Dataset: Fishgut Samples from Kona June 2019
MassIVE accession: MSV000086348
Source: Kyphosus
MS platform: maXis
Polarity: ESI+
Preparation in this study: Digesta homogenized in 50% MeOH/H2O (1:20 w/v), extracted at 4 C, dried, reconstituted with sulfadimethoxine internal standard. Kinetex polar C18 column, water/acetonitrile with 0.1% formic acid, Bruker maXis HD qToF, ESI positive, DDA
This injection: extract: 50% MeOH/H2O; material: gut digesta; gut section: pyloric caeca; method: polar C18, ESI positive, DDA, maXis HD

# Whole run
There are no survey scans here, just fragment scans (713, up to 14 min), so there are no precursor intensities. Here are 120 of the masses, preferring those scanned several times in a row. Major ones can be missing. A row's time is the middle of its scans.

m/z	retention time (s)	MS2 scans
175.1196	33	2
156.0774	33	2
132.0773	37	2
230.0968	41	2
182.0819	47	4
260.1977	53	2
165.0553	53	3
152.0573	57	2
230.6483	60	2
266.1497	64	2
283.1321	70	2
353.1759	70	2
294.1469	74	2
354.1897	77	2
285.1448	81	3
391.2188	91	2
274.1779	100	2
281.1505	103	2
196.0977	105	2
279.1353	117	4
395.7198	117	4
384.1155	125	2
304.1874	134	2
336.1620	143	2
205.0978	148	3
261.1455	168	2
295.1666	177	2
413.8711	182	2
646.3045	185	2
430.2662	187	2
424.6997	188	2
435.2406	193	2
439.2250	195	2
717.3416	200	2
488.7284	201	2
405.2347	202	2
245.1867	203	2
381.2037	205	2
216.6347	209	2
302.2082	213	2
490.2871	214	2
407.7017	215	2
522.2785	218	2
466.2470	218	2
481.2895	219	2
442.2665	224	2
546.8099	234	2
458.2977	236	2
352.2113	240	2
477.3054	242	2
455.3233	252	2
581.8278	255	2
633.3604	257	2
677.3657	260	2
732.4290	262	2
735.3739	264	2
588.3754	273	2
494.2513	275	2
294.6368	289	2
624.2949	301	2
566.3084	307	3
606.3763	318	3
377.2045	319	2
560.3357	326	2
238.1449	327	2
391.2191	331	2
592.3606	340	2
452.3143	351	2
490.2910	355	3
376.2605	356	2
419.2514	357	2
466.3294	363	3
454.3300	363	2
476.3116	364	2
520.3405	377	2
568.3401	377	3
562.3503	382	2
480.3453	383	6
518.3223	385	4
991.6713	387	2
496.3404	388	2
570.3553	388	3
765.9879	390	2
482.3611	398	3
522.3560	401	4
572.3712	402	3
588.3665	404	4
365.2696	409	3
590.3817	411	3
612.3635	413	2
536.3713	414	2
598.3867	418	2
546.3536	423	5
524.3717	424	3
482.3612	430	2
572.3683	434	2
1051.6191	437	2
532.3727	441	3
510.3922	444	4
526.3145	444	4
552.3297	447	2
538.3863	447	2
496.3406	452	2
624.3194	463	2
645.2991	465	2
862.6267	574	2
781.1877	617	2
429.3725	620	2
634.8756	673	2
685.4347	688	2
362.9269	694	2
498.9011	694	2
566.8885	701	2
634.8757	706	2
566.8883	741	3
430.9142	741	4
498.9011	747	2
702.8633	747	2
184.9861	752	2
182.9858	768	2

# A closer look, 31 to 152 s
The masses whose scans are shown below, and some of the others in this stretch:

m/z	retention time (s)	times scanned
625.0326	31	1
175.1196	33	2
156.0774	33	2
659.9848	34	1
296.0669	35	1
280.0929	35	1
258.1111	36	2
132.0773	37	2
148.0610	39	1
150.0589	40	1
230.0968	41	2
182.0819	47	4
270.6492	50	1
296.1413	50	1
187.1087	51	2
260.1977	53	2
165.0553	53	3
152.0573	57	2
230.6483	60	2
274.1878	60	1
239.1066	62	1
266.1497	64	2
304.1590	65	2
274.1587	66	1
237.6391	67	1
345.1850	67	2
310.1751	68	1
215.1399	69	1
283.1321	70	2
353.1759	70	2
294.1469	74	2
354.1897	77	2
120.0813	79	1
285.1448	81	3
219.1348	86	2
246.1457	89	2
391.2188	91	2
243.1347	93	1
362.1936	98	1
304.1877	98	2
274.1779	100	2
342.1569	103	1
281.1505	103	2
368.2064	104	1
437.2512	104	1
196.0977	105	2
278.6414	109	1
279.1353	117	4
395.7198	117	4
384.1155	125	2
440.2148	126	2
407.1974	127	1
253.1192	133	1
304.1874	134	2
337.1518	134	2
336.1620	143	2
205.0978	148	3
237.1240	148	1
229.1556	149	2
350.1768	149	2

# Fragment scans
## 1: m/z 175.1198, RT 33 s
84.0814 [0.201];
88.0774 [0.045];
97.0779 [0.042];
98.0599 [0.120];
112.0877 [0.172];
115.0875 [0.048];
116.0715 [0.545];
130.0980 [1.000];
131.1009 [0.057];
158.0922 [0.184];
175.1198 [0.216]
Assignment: The ion is C6H15N4O2+. Estimated probability 1.00. Likely class: Carboxylic acids and derivatives.
Annotated peaks:
- 84.0814 C5H10N+ (loss of CH5N3O2)
- 98.0599 C5H8NO+ (loss of CH7N3O)
- 112.0877 C5H10N3+ (loss of CH5NO2)
- 115.0875 C5H11N2O+ (loss of CH4N2O)
- 116.0715 C5H10NO2+ (loss of CH5N3)
- 130.0980 C5H12N3O+ (loss of CH3NO)
- 158.0922 C6H12N3O2+ (loss of NH3)
- 175.1198 C6H15N4O2+ (precursor)

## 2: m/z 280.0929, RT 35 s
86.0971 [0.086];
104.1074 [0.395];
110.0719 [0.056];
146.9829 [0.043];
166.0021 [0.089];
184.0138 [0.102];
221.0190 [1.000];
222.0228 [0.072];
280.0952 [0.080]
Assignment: Best structure, with high confidence: Glycero-3-phosphocholine, C[N+](C)(C)CCOP(=O)([O-])OCC(O)CO (C8H20NO6P, [M+Na]+). Estimated probability 0.93.
Annotated peaks:
- 86.0971 C5H12N+
- 104.1074 C5H14NO+ choline
- 146.9829 C2H5NaO4P+
- 221.0190 C5H11NaO6P+ (*CCOP(=O)([O-])OCC(O)CO)
- 280.0952 C8H20NNaO6P+ (precursor)
Candidates for C8H20NO6P [M+Na]+, with the chance of each:
- 0.93 Glycero-3-phosphocholine, C[N+](C)(C)CCOP(=O)([O-])OCC(O)CO
- 0.07 not listed

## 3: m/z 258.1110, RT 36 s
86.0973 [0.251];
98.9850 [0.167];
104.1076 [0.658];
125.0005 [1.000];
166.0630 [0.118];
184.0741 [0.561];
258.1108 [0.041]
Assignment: Elutes with scan 2, and the two masses fit one molecule, C8H20NO6P, as [M+Na]+ there and [M+H]+ here. C8H20NO6P, seen as [M+H]+. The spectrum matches Glycero-3-phosphocholine, C(OP(=O)([O-])OCC[N+](C)(C)C)C(O)CO (MSI level 2). Class: Lipids and lipid-like molecules > Glycerophospholipids.
Annotated peaks:
- 86.0973 C5H12N+
- 98.9850 H4O4P+
- 104.1076 C5H14NO+ choline
- 125.0005 C2H6O4P+
- 166.0630 C5H13NO3P+ (*P(=O)([O-])OCC[N+](C)(C)C)
- 184.0741 C5H15NO4P+ phosphocholine head group
- 258.1108 C8H21NO6P+ (precursor)

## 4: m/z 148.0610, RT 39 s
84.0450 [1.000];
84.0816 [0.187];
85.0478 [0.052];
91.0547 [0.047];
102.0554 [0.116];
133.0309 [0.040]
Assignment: Best structure, with high confidence: glutamic acid, NC(CCC(=O)O)C(=O)O (C5H9NO4, [M+H]+). Estimated probability 0.97.
Annotated peaks:
- 84.0450 C4H6NO+ (loss of CH2O2 + H2O)
- 102.0554 C4H8NO2+ (loss of CH2O2)
Candidates for C5H9NO4 [M+H]+, with the chance of each:
- 0.97 glutamic acid, NC(CCC(=O)O)C(=O)O
- 0.03 not listed

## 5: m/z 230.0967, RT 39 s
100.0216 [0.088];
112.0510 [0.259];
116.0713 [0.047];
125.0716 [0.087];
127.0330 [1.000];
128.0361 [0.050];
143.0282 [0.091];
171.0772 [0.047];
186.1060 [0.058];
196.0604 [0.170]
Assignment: The ion is C9H16N3O2S+. Estimated probability 1.00.
Annotated peaks:
- 100.0216 C4H6NS+
- 112.0510 C4H6N3O+
- 116.0713 C5H10NO2+
- 125.0716 C6H9N2O+
- 127.0330 C5H7N2S+
- 143.0282 C5H7N2OS+ (loss of C4H9NO)
- 186.1060 C8H16N3S+ (loss of CO2)

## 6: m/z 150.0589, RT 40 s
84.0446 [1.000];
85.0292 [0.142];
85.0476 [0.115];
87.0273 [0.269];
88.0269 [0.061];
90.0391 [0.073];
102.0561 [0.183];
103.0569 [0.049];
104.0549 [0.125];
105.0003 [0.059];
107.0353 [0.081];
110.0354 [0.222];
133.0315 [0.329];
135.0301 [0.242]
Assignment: The ion is C5H12NO2S+. Estimated probability 1.00.
Annotated peaks:
- 84.0446 C4H6NO+
- 85.0292 C4H5O2+
- 87.0273 C4H7S+ (loss of CH5NO2)
- 102.0561 C4H8NO2+ (loss of CH4S)
- 105.0003 C3H5O2S+ (loss of C2H7N)
- 133.0315 C5H9O2S+ (loss of NH3)

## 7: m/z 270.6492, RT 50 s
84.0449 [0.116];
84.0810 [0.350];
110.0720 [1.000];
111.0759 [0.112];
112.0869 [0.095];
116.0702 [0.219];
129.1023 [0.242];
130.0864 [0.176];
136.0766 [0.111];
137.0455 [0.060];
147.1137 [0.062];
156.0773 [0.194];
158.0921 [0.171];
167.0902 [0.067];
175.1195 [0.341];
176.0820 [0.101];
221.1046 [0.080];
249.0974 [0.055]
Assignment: Formula: undetermined. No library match.

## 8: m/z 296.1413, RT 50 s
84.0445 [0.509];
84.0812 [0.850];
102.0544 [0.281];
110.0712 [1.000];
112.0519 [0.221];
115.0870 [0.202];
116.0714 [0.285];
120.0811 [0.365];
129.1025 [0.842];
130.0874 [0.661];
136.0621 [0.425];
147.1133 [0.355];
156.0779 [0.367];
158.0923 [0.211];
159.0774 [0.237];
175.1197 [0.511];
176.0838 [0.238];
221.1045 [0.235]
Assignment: Fragments with one fitting formula: 158.0923 C6H12N3O2+, 130.0874 C6H12NO2+, 116.0714 C5H10NO2+, 115.0870 C5H11N2O+, 110.0712 C5H8N3+, 84.0812 C5H10N+, 84.0445 C4H6NO+. Formula: undetermined. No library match.

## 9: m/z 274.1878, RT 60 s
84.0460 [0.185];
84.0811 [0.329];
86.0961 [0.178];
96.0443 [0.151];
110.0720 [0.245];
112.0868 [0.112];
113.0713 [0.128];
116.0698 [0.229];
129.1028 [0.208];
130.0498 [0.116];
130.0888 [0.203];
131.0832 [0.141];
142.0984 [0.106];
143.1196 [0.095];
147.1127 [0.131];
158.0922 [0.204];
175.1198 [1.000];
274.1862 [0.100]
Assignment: Fragments with one fitting formula: 158.0922 C6H12N3O2+, 147.1127 C6H15N2O2+, 113.0713 C5H9N2O+, 112.0868 C5H10N3+, 86.0961 C5H12N+, 84.0811 C5H10N+. Tentative formulas, best first: C11H24N5O3+, score 0.27. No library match.

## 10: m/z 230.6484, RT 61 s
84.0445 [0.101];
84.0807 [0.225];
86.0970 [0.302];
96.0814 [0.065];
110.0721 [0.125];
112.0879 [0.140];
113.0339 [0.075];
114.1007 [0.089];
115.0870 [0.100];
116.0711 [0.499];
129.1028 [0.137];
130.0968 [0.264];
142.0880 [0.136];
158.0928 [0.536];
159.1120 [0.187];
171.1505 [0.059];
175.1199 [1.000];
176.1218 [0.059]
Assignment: Formula: undetermined. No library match.

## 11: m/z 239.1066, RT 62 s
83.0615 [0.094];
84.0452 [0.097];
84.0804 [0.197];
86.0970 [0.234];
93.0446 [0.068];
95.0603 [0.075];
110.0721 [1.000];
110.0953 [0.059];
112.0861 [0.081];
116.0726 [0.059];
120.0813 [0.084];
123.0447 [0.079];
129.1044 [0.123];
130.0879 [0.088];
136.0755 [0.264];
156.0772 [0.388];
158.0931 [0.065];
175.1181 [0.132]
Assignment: Fragments with one fitting formula: 123.0447 C7H7O2+, 95.0603 C5H7N2+, 93.0446 C5H5N2+, 86.0970 C5H12N+, 84.0804 C5H10N+, 83.0615 C4H7N2+. Formula: undetermined. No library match.

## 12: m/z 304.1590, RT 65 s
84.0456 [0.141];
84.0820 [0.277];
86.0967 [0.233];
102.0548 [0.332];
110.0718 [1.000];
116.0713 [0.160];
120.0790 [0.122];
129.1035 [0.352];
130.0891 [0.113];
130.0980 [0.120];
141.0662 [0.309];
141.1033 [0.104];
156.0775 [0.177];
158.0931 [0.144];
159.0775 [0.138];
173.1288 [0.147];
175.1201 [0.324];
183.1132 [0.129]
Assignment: Fragments with one fitting formula: 130.0980 C5H12N3O+, 116.0713 C5H10NO2+, 102.0548 C4H8NO2+, 86.0967 C5H12N+, 84.0820 C5H10N+, 84.0456 C4H6NO+. Formula: undetermined. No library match.

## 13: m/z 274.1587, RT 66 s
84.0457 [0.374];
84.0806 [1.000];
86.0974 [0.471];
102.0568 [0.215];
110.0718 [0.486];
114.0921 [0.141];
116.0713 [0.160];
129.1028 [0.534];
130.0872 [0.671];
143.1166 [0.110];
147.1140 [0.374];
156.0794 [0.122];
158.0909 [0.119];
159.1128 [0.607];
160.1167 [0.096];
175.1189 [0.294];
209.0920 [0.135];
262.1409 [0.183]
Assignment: Fragments with one fitting formula: 130.0872 C6H12NO2+, 116.0713 C5H10NO2+, 114.0921 C6H12NO+, 86.0974 C5H12N+, 84.0806 C5H10N+. Tentative formulas, best first: C12H24N3O2S+, score 0.31. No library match.

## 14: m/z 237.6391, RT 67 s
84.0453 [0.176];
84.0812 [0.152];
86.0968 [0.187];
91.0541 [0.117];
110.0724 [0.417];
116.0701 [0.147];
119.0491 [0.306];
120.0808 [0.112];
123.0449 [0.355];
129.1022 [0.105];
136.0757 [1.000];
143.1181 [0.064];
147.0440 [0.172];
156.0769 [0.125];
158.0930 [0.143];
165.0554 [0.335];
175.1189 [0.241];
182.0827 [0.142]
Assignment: Formula: undetermined. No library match.

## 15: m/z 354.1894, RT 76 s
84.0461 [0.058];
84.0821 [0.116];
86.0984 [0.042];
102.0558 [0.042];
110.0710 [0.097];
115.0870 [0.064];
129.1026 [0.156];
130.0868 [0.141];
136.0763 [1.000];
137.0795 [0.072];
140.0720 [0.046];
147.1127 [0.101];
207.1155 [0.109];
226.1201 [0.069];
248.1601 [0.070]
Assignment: Fragments with one fitting formula: 147.1127 C6H15N2O2+, 136.0763 C8H10NO+, 115.0870 C5H11N2O+, 110.0710 C5H8N3+. Formula: undetermined. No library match.

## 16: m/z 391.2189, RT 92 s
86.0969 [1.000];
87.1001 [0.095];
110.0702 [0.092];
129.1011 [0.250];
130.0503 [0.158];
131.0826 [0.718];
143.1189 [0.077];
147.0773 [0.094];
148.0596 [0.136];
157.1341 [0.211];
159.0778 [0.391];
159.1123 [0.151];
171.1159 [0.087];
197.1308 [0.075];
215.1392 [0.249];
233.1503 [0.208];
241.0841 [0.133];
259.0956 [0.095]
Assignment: Fragments with one fitting formula: 147.0773 C5H11N2O3+, 143.1189 C7H15N2O+, 130.0503 C5H8NO3+, 86.0969 C5H12N+. Formula: undetermined. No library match.

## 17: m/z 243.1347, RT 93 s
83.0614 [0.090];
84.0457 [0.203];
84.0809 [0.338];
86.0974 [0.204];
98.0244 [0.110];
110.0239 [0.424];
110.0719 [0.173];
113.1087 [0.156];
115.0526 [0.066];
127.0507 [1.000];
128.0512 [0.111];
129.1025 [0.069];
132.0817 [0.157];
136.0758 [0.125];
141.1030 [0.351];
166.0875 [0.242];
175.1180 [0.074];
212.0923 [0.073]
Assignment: Best ion formula, uncertain: C11H19N2O4+. Estimated probability 0.66.
Annotated peaks:
- 83.0614 C4H7N2+
- 84.0457 C4H6NO+
- 84.0809 C5H10N+
- 86.0974 C5H12N+
- 98.0244 C4H4NO2+
- 110.0239 C5H4NO2+
- 113.1087 C6H13N2+
- 127.0507 C5H7N2O2+
- 132.0817 C9H10N+
- 136.0758 C8H10NO+
- 141.1030 C7H13N2O+
- 166.0875 C9H12NO2+ (loss of C2H7NO2)
- 212.0923 C10H14NO4+ (loss of CH5N)

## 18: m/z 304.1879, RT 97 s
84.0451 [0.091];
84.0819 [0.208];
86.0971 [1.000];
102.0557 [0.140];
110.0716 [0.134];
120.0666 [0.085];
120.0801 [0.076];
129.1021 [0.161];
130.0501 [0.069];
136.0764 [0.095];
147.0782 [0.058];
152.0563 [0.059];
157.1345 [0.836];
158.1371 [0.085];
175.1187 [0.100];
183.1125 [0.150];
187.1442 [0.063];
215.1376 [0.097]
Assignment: Likely formula C13H25N3O5 ([M+H]+, ion C13H26N3O5+). Estimated probability 0.95.
Annotated peaks:
- 84.0451 C4H6NO+
- 84.0819 C5H10N+
- 86.0971 C5H12N+
- 102.0557 C4H8NO2+
- 110.0716 C5H8N3+
- 130.0501 C5H8NO3+
- 136.0764 C8H10NO+
- 152.0563 C4H10NO5+
- 157.1345 C8H17N2O+
- 187.1442 C9H19N2O2+
Candidates for C13H25N3O5 [M+H]+, with the chance of each:
- 0.07 Ala-Ile-Thr, CCC(C)C(NC(=O)C(C)N)C(=O)NC(C(=O)O)C(C)O
- 0.05 Ala-Leu-Thr, CC(C)CC(NC(=O)C(C)N)C(=O)NC(C(=O)O)C(C)O
- 0.88 not listed

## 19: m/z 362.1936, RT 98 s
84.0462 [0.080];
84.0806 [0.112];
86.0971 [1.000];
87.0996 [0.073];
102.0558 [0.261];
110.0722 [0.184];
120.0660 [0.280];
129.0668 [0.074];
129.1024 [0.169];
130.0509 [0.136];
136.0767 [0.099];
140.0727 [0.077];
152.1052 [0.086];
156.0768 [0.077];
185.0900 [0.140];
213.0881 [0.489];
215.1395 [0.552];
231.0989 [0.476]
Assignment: Likely formula C15H27N3O7 ([M+H]+, ion C15H28N3O7+). Estimated probability 0.97. Likely class: Polypeptides.
Annotated peaks:
- 84.0806 C5H10N+
- 86.0971 C5H12N+
- 102.0558 C4H8NO2+
- 110.0722 C5H8N3+
- 129.0668 C5H9N2O2+
- 130.0509 C5H8NO3+
- 136.0767 C8H10NO+
- 156.0768 C6H10N3O2+
- 213.0881 C9H13N2O4+
- 215.1395 C10H19N2O3+
- 231.0989 C9H15N2O5+

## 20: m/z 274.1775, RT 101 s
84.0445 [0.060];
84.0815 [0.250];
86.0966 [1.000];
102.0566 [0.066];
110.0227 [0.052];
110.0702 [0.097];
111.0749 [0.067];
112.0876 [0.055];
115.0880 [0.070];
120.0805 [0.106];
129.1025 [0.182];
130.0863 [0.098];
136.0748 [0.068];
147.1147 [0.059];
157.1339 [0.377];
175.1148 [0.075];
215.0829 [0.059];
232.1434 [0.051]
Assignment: Likely formula C12H23N3O4 ([M+H]+, ion C12H24N3O4+). Estimated probability 0.95.
Annotated peaks:
- 84.0445 C4H6NO+
- 84.0815 C5H10N+
- 86.0966 C5H12N+
- 112.0876 C5H10N3+
- 115.0880 C5H11N2O+
- 130.0863 C6H12NO2+
- 157.1339 C8H17N2O+
Candidates for C12H23N3O4 [M+H]+, with the chance of each:
- 0.15 Ile-Ala-Ala, CCC(C)C(N)C(=O)NC(C)C(=O)NC(C)C(=O)O
- 0.11 Leu-Ala-Ala, CC(C)CC(N)C(=O)NC(C)C(=O)NC(C)C(=O)O
- 0.74 not listed

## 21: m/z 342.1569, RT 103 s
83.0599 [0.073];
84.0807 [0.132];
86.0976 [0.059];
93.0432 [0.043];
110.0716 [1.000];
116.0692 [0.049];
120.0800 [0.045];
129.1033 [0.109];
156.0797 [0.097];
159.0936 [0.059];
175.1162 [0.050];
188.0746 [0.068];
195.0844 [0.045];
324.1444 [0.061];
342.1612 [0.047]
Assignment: Tentative: His Trp from METLIN (C17H19N5O3, [M+H]+), NC(Cc1c[nH]cn1)C(=O)NC(Cc1c[nH]c2ccccc12)C(=O)O, or a close isomer. Belongs to Carboxylic acids and derivatives.
Annotated peaks:
- 83.0599 C4H7N2+
- 110.0716 C5H8N3+
- 342.1612 C17H20N5O3+ (precursor)

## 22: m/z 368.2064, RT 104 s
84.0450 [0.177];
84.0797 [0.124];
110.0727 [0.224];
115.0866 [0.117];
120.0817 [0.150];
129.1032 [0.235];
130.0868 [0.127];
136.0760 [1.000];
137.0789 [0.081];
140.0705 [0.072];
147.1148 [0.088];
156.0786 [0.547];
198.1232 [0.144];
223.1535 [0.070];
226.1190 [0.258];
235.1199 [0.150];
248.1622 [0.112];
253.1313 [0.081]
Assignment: Fragments with one fitting formula: 130.0868 C6H12NO2+, 115.0866 C5H11N2O+, 84.0450 C4H6NO+. Formula: undetermined. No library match.

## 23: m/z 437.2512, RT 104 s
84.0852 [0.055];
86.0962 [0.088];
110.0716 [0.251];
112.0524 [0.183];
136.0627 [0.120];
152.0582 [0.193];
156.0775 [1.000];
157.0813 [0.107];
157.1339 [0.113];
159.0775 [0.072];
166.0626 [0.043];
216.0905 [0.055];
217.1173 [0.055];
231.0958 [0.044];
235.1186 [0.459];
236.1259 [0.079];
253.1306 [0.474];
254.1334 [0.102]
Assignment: Likely formula C20H32N6O5 ([M+H]+, ion C20H33N6O5+). Estimated probability 0.93. Likely class: Polypeptides.
Annotated peaks:
- 86.0962 C5H12N+
- 110.0716 C5H8N3+
- 136.0627 C5H6N5+
- 152.0582 C5H6N5O+
- 156.0775 C6H10N3O2+
- 157.1339 C8H17N2O+
- 159.0775 C6H11N2O3+
- 166.0626 C7H8N3O2+
- 236.1259 C8H18N3O5+
- 253.1306 C11H17N4O3+
Candidates for C20H32N6O5 [M+H]+, with the chance of each:
- 0.11 CCC(C)C(NC(=O)C(C)N)C(=O)N1CCCC1C(=O)NC(Cc1cnc[nH]1)C(=O)O (in silico)
- 0.07 CC(C)CC(NC(=O)C(C)N)C(=O)N1CCCC1C(=O)NC(Cc1cnc[nH]1)C(=O)O (in silico)
- 0.82 not listed

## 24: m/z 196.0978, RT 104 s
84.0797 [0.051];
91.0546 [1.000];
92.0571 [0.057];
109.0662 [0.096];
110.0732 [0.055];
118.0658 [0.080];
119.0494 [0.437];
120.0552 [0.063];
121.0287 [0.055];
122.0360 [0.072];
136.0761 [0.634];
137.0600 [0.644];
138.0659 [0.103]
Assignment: [M+H]+ of Tyrosine methyl ester (C10H13NO3); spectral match. c1cc(O)ccc1CC(N)C(=O)OC.
Annotated peaks:
- 91.0546 C7H7+ benzyl/tropylium
- 109.0662 C7H9O+ (*Cc1ccc(O)cc1)
- 118.0658 C8H8N+ (loss of C2H6O3)
- 119.0494 C8H7O+ (loss of C2H7NO2)
- 121.0287 C7H5O2+ (loss of C3H9NO)
- 136.0761 C8H10NO+ tyrosine immonium
- 137.0600 C8H9O2+ (loss of C2H5NO)

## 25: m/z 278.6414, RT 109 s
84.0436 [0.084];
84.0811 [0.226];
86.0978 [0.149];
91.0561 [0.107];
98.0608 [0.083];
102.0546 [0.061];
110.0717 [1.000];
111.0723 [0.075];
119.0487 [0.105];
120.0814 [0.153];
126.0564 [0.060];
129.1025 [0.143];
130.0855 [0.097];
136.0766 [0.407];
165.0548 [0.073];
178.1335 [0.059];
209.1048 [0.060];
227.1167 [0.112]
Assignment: Formula: undetermined. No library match.

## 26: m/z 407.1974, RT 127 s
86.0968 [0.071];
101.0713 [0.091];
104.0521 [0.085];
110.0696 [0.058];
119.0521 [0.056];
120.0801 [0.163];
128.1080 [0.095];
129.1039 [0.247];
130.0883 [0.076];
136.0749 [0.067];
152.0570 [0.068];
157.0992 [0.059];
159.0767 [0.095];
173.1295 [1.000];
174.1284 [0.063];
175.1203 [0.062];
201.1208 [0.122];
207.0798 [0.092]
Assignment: Fragments with one fitting formula: 174.1284 C12H16N+, 159.0767 C6H11N2O3+, 128.1080 C7H14NO+, 101.0713 C4H9N2O+, 86.0968 C5H12N+. Formula: undetermined. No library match.

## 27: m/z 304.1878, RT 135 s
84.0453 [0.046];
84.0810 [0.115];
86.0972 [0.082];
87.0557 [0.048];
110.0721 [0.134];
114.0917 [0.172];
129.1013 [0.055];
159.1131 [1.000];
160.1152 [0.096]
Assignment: Likely formula C13H25N3O5 ([M+H]+, ion C13H26N3O5+). Estimated probability 0.95.
Annotated peaks:
- 84.0453 C4H6NO+
- 84.0810 C5H10N+
- 86.0972 C5H12N+
- 87.0557 C3H7N2O+
- 110.0721 C5H8N3+
- 114.0917 C6H12NO+
- 159.1131 C7H15N2O2+
Candidates for C13H25N3O5 [M+H]+, with the chance of each:
- 0.38 Ser-Val-Val, CC(C)C(NC(=O)C(NC(=O)C(N)CO)C(C)C)C(=O)O
- 0.62 not listed

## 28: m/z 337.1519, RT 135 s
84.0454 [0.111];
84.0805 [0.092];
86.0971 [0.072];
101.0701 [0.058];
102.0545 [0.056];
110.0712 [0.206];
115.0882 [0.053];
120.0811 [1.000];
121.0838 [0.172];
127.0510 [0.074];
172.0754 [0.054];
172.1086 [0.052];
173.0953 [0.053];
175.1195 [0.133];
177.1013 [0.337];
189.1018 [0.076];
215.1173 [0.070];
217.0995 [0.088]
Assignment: Likely formula C15H20N4O5 ([M+H]+, ion C15H21N4O5+). Estimated probability 0.95.
Annotated peaks:
- 84.0454 C4H6NO+
- 84.0805 C5H10N+
- 86.0971 C5H12N+
- 102.0545 C4H8NO2+
- 110.0712 C5H8N3+
- 127.0510 C5H7N2O2+
- 172.1086 C7H14N3O2+
- 175.1195 C6H15N4O2+

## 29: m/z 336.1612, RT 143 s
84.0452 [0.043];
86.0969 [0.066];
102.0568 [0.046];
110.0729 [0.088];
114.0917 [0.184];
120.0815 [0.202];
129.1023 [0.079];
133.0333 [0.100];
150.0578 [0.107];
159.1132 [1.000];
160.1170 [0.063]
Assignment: Fragments with one fitting formula: 86.0969 C5H12N+. Formula: undetermined. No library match. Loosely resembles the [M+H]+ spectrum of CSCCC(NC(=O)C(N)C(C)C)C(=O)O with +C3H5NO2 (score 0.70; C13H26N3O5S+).

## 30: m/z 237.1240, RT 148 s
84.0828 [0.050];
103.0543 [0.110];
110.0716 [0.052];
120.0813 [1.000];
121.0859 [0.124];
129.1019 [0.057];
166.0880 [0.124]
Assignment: Likely formula C12H16N2O3 ([M+H]+, ion C12H17N2O3+). Estimated probability 0.96. Likely class: Carboxylic acids and derivatives.
Annotated peaks:
- 103.0543 C8H7+
Candidates for C12H16N2O3 [M+H]+, with the chance of each:
- 0.14 2-(ethylcarbamoylamino)-3-phenylpropanoic acid, CCNC(=O)NC(Cc1ccccc1)C(=O)O
- 0.11 Ala-phe, CC(N)C(=O)NC(Cc1ccccc1)C(=O)O
- 0.05 beta-Ala-Phe, NCCC(=O)NC(Cc1ccccc1)C(=O)O
- 0.70 not listed

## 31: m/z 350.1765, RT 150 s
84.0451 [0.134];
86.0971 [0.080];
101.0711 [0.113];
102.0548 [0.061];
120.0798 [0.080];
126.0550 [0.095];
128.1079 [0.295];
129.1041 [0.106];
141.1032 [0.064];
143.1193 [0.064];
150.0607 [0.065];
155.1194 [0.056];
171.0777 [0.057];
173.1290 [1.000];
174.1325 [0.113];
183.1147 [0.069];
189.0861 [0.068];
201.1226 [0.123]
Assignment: Likely formula C14H27N3O5S ([M+H]+, ion C14H28N3O5S+). Estimated probability 0.94.
Annotated peaks:
- 84.0451 C4H6NO+
- 86.0971 C5H12N+
- 101.0711 C4H9N2O+
- 102.0548 C4H8NO2+
- 126.0550 C6H8NO2+
- 128.1079 C7H14NO+
- 141.1032 C7H13N2O+
- 143.1193 C7H15N2O+
- 155.1194 C8H15N2O+
- 171.0777 C7H11N2O3+
- 173.1290 C8H17N2O2+
Candidates for C14H27N3O5S [M+H]+, with the chance of each:
- 0.53 Thr-Val-Met, CSCCC(NC(=O)C(NC(=O)C(N)C(C)O)C(C)C)C(=O)O
- 0.47 not listed

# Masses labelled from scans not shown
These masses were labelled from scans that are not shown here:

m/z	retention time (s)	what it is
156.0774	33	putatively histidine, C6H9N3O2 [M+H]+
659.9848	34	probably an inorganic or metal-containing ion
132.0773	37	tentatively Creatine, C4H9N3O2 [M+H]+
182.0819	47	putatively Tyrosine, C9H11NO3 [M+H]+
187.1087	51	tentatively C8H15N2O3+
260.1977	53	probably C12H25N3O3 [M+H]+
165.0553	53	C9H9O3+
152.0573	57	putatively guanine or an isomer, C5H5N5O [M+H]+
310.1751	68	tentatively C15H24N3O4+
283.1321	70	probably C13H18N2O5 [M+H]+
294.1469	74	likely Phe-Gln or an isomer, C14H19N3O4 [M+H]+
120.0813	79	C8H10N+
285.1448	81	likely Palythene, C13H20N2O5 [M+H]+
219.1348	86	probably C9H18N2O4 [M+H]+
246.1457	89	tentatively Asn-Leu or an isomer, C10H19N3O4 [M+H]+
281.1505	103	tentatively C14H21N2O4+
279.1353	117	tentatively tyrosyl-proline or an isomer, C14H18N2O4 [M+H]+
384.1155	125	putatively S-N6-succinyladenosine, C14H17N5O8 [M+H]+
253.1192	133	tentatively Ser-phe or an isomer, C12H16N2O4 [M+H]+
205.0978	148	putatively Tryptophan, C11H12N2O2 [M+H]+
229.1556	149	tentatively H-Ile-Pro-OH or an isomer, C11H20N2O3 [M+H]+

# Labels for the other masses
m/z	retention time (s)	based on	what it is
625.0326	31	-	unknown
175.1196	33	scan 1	C6H15N4O2+
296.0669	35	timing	probably [M+K]+ of the molecule that gives 258.1111 (putatively Glycero-3-phosphocholine)
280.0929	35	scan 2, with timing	probably [M+Na]+ of the molecule that gives 258.1111 (putatively Glycero-3-phosphocholine)
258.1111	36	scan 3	putatively Glycero-3-phosphocholine, C8H20NO6P [M+H]+
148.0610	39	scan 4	glutamic acid, C5H9NO4 [M+H]+
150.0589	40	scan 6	C5H12NO2S+
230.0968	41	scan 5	C9H16N3O2S+
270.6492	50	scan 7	unknown
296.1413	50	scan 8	unknown
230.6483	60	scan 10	unknown
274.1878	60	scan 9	unknown
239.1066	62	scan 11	unknown
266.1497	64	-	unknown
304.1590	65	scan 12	unknown
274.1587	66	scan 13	unknown
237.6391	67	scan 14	unknown
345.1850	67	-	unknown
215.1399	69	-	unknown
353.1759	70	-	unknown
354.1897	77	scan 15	unknown
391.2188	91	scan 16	unknown
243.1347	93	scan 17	tentatively C11H19N2O4+
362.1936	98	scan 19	probably C15H27N3O7 [M+H]+
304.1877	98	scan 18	probably C13H25N3O5 [M+H]+
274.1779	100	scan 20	probably C12H23N3O4 [M+H]+
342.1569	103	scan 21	tentatively His Trp from METLIN or an isomer, C17H19N5O3 [M+H]+
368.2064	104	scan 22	unknown
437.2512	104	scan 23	probably C20H32N6O5 [M+H]+
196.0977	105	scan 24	putatively Tyrosine methyl ester, C10H13NO3 [M+H]+
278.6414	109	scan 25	unknown
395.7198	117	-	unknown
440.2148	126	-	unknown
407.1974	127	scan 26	unknown
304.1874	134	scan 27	probably C13H25N3O5 [M+H]+
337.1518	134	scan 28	probably C15H20N4O5 [M+H]+
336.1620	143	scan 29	unknown
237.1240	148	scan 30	probably C12H16N2O3 [M+H]+
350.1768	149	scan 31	probably C14H27N3O5S [M+H]+

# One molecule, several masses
- At 36 s, 3 masses probably come from one molecule, putatively Glycero-3-phosphocholine (C8H20NO6P): 258.1111 [M+H]+, 280.0929 [M+Na]+ and 296.0669 [M+K]+.